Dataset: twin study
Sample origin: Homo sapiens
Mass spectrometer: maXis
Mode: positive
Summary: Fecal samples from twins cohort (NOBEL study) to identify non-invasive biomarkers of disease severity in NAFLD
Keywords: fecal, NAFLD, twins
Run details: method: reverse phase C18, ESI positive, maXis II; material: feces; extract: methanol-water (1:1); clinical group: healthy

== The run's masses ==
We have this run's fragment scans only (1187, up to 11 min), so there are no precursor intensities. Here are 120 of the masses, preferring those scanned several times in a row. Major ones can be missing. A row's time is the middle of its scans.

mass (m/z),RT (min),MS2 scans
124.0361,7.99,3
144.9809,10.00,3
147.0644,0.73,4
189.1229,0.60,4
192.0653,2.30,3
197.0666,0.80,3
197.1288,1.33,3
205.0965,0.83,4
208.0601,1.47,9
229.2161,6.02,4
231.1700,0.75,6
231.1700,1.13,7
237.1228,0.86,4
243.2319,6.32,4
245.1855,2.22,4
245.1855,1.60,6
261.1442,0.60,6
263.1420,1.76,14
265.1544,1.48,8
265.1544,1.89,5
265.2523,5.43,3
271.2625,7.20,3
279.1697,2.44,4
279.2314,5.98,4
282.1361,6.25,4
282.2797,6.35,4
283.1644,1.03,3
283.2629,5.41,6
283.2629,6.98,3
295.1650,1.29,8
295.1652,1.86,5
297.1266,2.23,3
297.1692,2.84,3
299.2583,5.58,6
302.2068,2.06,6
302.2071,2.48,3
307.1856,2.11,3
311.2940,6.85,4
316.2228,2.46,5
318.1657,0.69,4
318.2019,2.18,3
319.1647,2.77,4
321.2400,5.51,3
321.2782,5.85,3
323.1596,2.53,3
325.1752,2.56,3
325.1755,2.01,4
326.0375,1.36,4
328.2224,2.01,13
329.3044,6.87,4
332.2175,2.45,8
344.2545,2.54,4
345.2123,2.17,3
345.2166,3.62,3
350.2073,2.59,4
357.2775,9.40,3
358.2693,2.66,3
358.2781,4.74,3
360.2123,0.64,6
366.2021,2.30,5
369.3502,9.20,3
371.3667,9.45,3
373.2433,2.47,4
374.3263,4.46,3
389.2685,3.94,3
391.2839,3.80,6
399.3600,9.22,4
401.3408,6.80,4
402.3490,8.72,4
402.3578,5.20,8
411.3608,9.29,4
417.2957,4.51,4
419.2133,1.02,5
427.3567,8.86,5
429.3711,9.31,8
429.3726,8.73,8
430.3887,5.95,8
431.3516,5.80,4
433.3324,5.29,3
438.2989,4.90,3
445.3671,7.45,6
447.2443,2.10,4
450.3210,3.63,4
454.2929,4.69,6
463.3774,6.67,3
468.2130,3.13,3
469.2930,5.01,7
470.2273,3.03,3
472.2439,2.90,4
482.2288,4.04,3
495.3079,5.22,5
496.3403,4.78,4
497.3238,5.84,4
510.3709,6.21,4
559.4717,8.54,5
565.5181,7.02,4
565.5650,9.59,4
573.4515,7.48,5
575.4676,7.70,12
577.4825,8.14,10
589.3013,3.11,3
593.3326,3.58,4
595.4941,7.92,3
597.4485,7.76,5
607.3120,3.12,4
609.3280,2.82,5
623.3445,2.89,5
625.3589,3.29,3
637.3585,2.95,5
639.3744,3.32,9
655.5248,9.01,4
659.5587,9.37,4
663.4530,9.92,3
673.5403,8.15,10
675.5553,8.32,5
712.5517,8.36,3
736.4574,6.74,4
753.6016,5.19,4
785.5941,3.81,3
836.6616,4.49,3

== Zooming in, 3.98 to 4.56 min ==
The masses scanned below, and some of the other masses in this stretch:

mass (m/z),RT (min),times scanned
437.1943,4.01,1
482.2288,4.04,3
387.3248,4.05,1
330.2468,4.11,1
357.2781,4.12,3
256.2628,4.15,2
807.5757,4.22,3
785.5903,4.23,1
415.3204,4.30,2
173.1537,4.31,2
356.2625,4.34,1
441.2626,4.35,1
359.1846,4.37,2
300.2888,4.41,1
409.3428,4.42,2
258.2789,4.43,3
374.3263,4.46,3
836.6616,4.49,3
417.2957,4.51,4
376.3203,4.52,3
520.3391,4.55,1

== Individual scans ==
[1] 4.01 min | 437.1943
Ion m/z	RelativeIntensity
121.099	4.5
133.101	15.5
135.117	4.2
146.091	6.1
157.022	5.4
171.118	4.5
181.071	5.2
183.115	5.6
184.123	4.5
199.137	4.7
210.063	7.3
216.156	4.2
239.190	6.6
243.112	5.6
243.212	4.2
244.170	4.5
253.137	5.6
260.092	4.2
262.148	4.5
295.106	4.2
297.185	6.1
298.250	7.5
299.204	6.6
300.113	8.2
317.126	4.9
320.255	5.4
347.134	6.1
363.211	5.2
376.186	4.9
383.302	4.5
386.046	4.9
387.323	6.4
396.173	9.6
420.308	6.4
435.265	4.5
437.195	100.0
Tentative composition C24H30NaO6+. This scan alone may not settle the call.

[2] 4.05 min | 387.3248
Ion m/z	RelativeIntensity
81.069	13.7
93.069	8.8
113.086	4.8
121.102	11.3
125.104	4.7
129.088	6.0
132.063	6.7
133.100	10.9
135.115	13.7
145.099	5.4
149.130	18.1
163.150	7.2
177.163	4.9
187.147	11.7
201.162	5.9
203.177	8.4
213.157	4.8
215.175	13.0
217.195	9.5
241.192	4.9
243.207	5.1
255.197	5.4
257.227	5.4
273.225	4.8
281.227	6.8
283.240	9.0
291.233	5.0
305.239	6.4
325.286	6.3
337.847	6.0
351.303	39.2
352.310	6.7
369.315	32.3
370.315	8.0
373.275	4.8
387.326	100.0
Tentative composition C26H43O2+. Confidence 0.85.
Possible structures for C26H42O2 [M+H]+ (probability): CC(=O)CCCC(C)C1CCC2C3CC=C4CC(O)CCC4(C)C3CCC12C 16% | CC(CCC1(O)CC1)C1CCC2C3CC=C4CC(O)CCC4(C)C3CCC12C 11% | CCC(=O)CCC(C)C1CCC2C3CC=C4CC(O)CCC4(C)C3CCC12C 8% | other 65%
Peaks: 387.326: C26H43O2+ precursor | 369.315: C26H41O+ (H2O lost) | 352.310: C26H40+• | 351.303: C26H39+ (2 H2O lost) | 325.286: C24H37+ (C2H6O2 lost) | 283.240: C21H31+ | 257.227: C19H29+ | 217.195: C16H25+ | 203.177: C15H23+ | 187.147: C14H19+ | 177.163: C13H21+ | 133.100: C10H13+ | 121.102: C9H13+ | 93.069: C7H9+ | 81.069: C6H9+

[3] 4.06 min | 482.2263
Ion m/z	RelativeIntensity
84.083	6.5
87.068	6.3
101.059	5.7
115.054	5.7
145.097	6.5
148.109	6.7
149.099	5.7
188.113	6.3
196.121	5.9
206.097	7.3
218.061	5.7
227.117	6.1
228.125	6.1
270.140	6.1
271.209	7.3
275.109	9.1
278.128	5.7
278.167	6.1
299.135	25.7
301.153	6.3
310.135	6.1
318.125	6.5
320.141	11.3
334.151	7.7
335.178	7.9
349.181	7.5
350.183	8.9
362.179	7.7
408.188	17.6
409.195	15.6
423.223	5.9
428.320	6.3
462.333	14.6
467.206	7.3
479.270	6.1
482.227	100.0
Losses from the precursor: C5H8O4 to 350.183. Fragments with one fitting formula: 115.054 C9H7+.

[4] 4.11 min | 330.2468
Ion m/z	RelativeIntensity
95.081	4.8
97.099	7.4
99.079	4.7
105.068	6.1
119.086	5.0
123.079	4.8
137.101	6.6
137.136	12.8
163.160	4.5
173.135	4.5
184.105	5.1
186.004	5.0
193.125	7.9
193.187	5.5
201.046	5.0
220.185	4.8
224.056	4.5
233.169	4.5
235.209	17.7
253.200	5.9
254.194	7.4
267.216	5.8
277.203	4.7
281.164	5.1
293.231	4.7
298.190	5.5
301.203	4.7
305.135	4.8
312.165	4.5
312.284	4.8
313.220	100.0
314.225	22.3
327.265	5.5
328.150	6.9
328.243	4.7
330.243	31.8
Tentative formulas, best first: C18H36NO2S+ 0.12. Losses from the precursor: NH3 to 313.220.

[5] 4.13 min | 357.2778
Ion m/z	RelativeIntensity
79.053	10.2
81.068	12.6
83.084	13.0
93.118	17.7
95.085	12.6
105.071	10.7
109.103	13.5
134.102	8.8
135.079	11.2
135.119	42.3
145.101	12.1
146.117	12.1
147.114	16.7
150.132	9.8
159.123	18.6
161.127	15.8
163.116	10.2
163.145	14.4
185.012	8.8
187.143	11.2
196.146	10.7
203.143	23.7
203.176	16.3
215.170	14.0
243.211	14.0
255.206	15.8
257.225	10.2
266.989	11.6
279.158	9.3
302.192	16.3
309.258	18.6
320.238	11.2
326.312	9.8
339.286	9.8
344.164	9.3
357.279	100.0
Tentative composition C24H37O2+. Much of the strong signal is not assigned to this ion.

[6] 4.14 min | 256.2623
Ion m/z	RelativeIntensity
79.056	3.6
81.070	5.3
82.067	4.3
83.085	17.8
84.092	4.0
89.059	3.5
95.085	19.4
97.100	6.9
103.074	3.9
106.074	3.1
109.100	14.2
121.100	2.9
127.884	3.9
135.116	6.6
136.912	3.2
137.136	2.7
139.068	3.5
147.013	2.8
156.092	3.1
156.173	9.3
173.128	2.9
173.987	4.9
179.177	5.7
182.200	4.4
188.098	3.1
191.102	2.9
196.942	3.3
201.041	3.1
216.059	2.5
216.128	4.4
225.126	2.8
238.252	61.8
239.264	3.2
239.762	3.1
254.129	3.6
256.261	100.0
Likely formula C16H33NO ([M+H]+, ion C16H34NO+). Confidence 0.73.
Peaks: 256.261: C16H34NO+ precursor | 238.252: C16H32N+ (H2O lost) | 135.116: C10H15+ | 121.100: C9H13+ | 109.100: C8H13+ | 97.100: C7H13+ | 95.085: C7H11+ | 83.085: C6H11+ | 81.070: C6H9+

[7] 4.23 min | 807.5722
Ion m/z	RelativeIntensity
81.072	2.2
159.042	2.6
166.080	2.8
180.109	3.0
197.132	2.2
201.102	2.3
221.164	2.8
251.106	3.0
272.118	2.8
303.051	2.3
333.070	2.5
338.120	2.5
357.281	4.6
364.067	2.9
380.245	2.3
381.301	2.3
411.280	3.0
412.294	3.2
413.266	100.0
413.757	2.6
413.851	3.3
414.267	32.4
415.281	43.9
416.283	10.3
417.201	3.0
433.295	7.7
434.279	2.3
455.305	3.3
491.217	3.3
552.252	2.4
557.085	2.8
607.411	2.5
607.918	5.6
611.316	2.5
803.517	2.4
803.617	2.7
The ion is C48H80NaO8+. This scan alone may not settle the call. Confidence 0.95.
Possible structures for C24H40O4 [2M+Na]+ (probability): ChenoDeoxyCholic acid, CC(CCC(=O)O)C1CCC2C3C(O)CC4CC(O)CCC4(C)C3CCC12C 10% | Hyodeoxycholic acid, CC(CCC(=O)O)C1CCC2C3CC(O)C4CC(O)CCC4(C)C3CCC12C 7% | CC(CCC(=O)O)C1CCC2C3CCC4CC(O)CCC4(C)C3C(O)CC12C 5% | Isodeoxycholic acid, CC(CCC(=O)O)C1CCC2C3C(O)CC4CCCCC4(C)C3CC(O)C12C 3% | other 75%
Peaks: 433.295: C26H41O5+

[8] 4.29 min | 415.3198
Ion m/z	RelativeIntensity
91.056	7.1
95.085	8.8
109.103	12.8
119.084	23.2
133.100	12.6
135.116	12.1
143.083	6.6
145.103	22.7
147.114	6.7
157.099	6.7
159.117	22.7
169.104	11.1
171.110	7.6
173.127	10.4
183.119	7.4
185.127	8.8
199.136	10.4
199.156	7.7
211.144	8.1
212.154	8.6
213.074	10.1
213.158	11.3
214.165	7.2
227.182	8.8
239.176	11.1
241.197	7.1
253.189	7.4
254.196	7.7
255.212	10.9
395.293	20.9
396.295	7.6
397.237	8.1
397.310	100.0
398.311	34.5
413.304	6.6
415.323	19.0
The ion is C27H43O3+.

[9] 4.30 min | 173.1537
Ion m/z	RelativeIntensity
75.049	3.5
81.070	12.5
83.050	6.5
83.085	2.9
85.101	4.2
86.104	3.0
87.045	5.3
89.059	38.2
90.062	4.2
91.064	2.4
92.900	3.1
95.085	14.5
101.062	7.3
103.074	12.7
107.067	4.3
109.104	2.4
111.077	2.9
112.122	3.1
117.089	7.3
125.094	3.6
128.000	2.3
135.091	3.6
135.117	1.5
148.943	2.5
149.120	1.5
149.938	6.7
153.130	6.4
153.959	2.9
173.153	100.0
Likely formula C10H20O2 ([M+H]+, ion C10H21O2+). This scan alone may not settle the call. Confidence 0.88.
Possible structures for C10H20O2 [M+H]+ (probability): Capric acid, CCCCCCCCCC(=O)O 30% | Methyl nonanoate, CCCCCCCCC(=O)OC 18% | other 52%
Peaks: 173.153: C10H21O2+ precursor | 95.085: C7H11+ | 85.101: C6H13+ (C4H8O2 lost) | 83.085: C6H11+ (C4H10O2 lost) | 83.050: C5H7O+ | 81.070: C6H9+

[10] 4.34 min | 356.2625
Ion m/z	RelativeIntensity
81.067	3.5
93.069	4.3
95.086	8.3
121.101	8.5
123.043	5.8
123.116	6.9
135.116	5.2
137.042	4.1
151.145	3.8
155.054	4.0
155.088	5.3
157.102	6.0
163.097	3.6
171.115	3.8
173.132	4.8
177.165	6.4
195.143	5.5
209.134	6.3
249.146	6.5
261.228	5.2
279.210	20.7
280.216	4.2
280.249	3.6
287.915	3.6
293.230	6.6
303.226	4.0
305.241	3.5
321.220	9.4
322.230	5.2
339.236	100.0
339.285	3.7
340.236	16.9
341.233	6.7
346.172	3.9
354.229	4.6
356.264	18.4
Tentative composition C20H38NO2S+. This scan alone may not settle the call. Confidence 0.77.
Peaks: 356.264: C20H38NO2S+ precursor | 339.236: C20H35O2S+ (NH3 lost) | 293.230: C19H33S+ (CH5NO2 lost) | 209.134: C13H21S+ | 173.132: C13H17+ | 157.102: C12H13+ | 155.088: C9H15S+ | 137.042: C8H9S+ | 135.116: C10H15+ | 123.116: C9H15+ | 123.043: C7H7O2+ | 121.101: C9H13+ | 95.086: C7H11+ | 93.069: C7H9+

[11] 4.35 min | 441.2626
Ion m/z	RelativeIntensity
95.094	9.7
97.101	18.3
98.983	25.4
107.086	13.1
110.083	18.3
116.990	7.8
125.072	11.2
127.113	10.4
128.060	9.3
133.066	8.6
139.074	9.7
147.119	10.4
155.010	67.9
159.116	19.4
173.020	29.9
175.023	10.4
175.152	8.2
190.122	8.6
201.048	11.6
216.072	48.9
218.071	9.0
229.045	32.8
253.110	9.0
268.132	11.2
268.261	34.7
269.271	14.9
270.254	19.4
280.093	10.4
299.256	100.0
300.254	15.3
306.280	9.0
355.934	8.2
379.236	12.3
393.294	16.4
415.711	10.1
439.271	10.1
Tentative composition C20H42O8P+. This scan alone may not settle the call.

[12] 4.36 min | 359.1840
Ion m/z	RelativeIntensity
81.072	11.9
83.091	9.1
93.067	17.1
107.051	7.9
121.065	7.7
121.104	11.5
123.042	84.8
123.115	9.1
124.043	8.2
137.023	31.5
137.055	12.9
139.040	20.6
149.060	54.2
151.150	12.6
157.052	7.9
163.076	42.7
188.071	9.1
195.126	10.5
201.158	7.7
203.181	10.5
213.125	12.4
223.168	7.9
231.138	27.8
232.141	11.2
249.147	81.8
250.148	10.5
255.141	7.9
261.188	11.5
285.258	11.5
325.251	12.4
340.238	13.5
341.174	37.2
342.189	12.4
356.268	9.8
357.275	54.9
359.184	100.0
The ion is C21H27O5+.

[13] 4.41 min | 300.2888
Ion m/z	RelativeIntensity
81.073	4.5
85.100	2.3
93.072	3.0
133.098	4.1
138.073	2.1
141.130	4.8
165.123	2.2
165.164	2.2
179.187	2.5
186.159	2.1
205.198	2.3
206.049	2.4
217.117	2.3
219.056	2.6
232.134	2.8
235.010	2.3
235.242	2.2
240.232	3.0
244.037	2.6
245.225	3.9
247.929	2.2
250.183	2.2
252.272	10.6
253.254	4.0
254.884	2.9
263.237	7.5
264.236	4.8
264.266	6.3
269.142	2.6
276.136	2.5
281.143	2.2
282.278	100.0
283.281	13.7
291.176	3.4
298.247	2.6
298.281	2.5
Likely formula C18H37NO2 ([M+H]+, ion C18H38NO2+). Confidence 0.82.
Peaks: 282.278: C18H36NO+ (H2O lost)

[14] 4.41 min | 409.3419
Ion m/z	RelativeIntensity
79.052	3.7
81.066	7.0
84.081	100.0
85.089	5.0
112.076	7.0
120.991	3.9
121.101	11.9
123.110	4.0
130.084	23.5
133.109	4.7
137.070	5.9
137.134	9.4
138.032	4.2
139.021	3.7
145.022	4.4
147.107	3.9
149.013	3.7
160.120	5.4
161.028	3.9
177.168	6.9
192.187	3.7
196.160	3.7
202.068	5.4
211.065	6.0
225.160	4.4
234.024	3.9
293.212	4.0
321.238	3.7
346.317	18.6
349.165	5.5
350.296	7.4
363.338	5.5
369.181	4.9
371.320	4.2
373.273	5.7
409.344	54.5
Likely the lipid FA 18:2 amide of lysine (C24H44N2O3, [M+H]+). Confidence 0.75.
Peaks: 409.344: C24H45N2O3+ precursor | 363.338: C23H43N2O+ (CH2O2 lost) | 225.160: C12H21N2O2+ | 137.070: C7H9N2O+ | 121.101: C9H13+ | 112.076: C6H10NO+ | 84.081: C5H10N+

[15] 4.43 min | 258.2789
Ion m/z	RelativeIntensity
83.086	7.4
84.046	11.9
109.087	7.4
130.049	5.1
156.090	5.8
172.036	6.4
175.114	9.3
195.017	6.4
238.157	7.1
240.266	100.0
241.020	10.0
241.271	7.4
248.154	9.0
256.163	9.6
Tentative composition C16H36NO+. This scan alone may not settle the call.

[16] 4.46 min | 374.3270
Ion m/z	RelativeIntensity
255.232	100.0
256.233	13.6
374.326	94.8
Tentative composition C21H44NO4+. This scan alone may not settle the call. Confidence 0.87.
Peaks: 374.326: C21H44NO4+ precursor | 255.232: C16H31O2+

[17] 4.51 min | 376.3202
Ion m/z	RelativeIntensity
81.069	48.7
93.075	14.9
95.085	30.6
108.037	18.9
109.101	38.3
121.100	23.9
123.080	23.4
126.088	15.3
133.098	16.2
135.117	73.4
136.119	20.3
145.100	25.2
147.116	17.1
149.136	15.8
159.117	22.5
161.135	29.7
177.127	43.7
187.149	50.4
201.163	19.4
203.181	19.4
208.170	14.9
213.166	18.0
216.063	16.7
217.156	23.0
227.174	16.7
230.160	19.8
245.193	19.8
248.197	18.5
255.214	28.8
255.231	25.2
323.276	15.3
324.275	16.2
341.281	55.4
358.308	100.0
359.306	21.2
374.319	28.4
Likely formula C24H41NO2 ([M+H]+, ion C24H42NO2+).

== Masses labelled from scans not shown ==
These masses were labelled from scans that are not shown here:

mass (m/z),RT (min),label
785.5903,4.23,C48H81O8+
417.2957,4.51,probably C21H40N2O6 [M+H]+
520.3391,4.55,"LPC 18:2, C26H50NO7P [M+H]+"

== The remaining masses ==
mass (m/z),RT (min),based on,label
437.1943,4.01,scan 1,tentatively C24H30NaO6+
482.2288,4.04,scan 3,not assigned
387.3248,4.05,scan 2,tentatively C26H43O2+
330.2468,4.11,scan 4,not assigned
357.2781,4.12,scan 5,tentatively C24H37O2+ (the spectrum may be mixed)
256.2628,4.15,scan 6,probably C16H33NO [M+H]+
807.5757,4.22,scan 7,probably C48H80NaO8+
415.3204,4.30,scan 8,probably C27H43O3+
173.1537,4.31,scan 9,probably C10H20O2 [M+H]+
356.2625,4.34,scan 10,tentatively C20H38NO2S+
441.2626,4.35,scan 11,tentatively C20H42O8P+
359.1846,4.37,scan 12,probably C21H27O5+
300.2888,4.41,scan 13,probably C18H37NO2 [M+H]+
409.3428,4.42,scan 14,"likely FA 18:2 amide of lysine, C24H44N2O3 [M+H]+"
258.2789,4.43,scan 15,tentatively C16H36NO+
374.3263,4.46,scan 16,tentatively C21H44NO4+
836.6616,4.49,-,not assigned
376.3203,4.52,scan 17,probably C24H41NO2 [M+H]+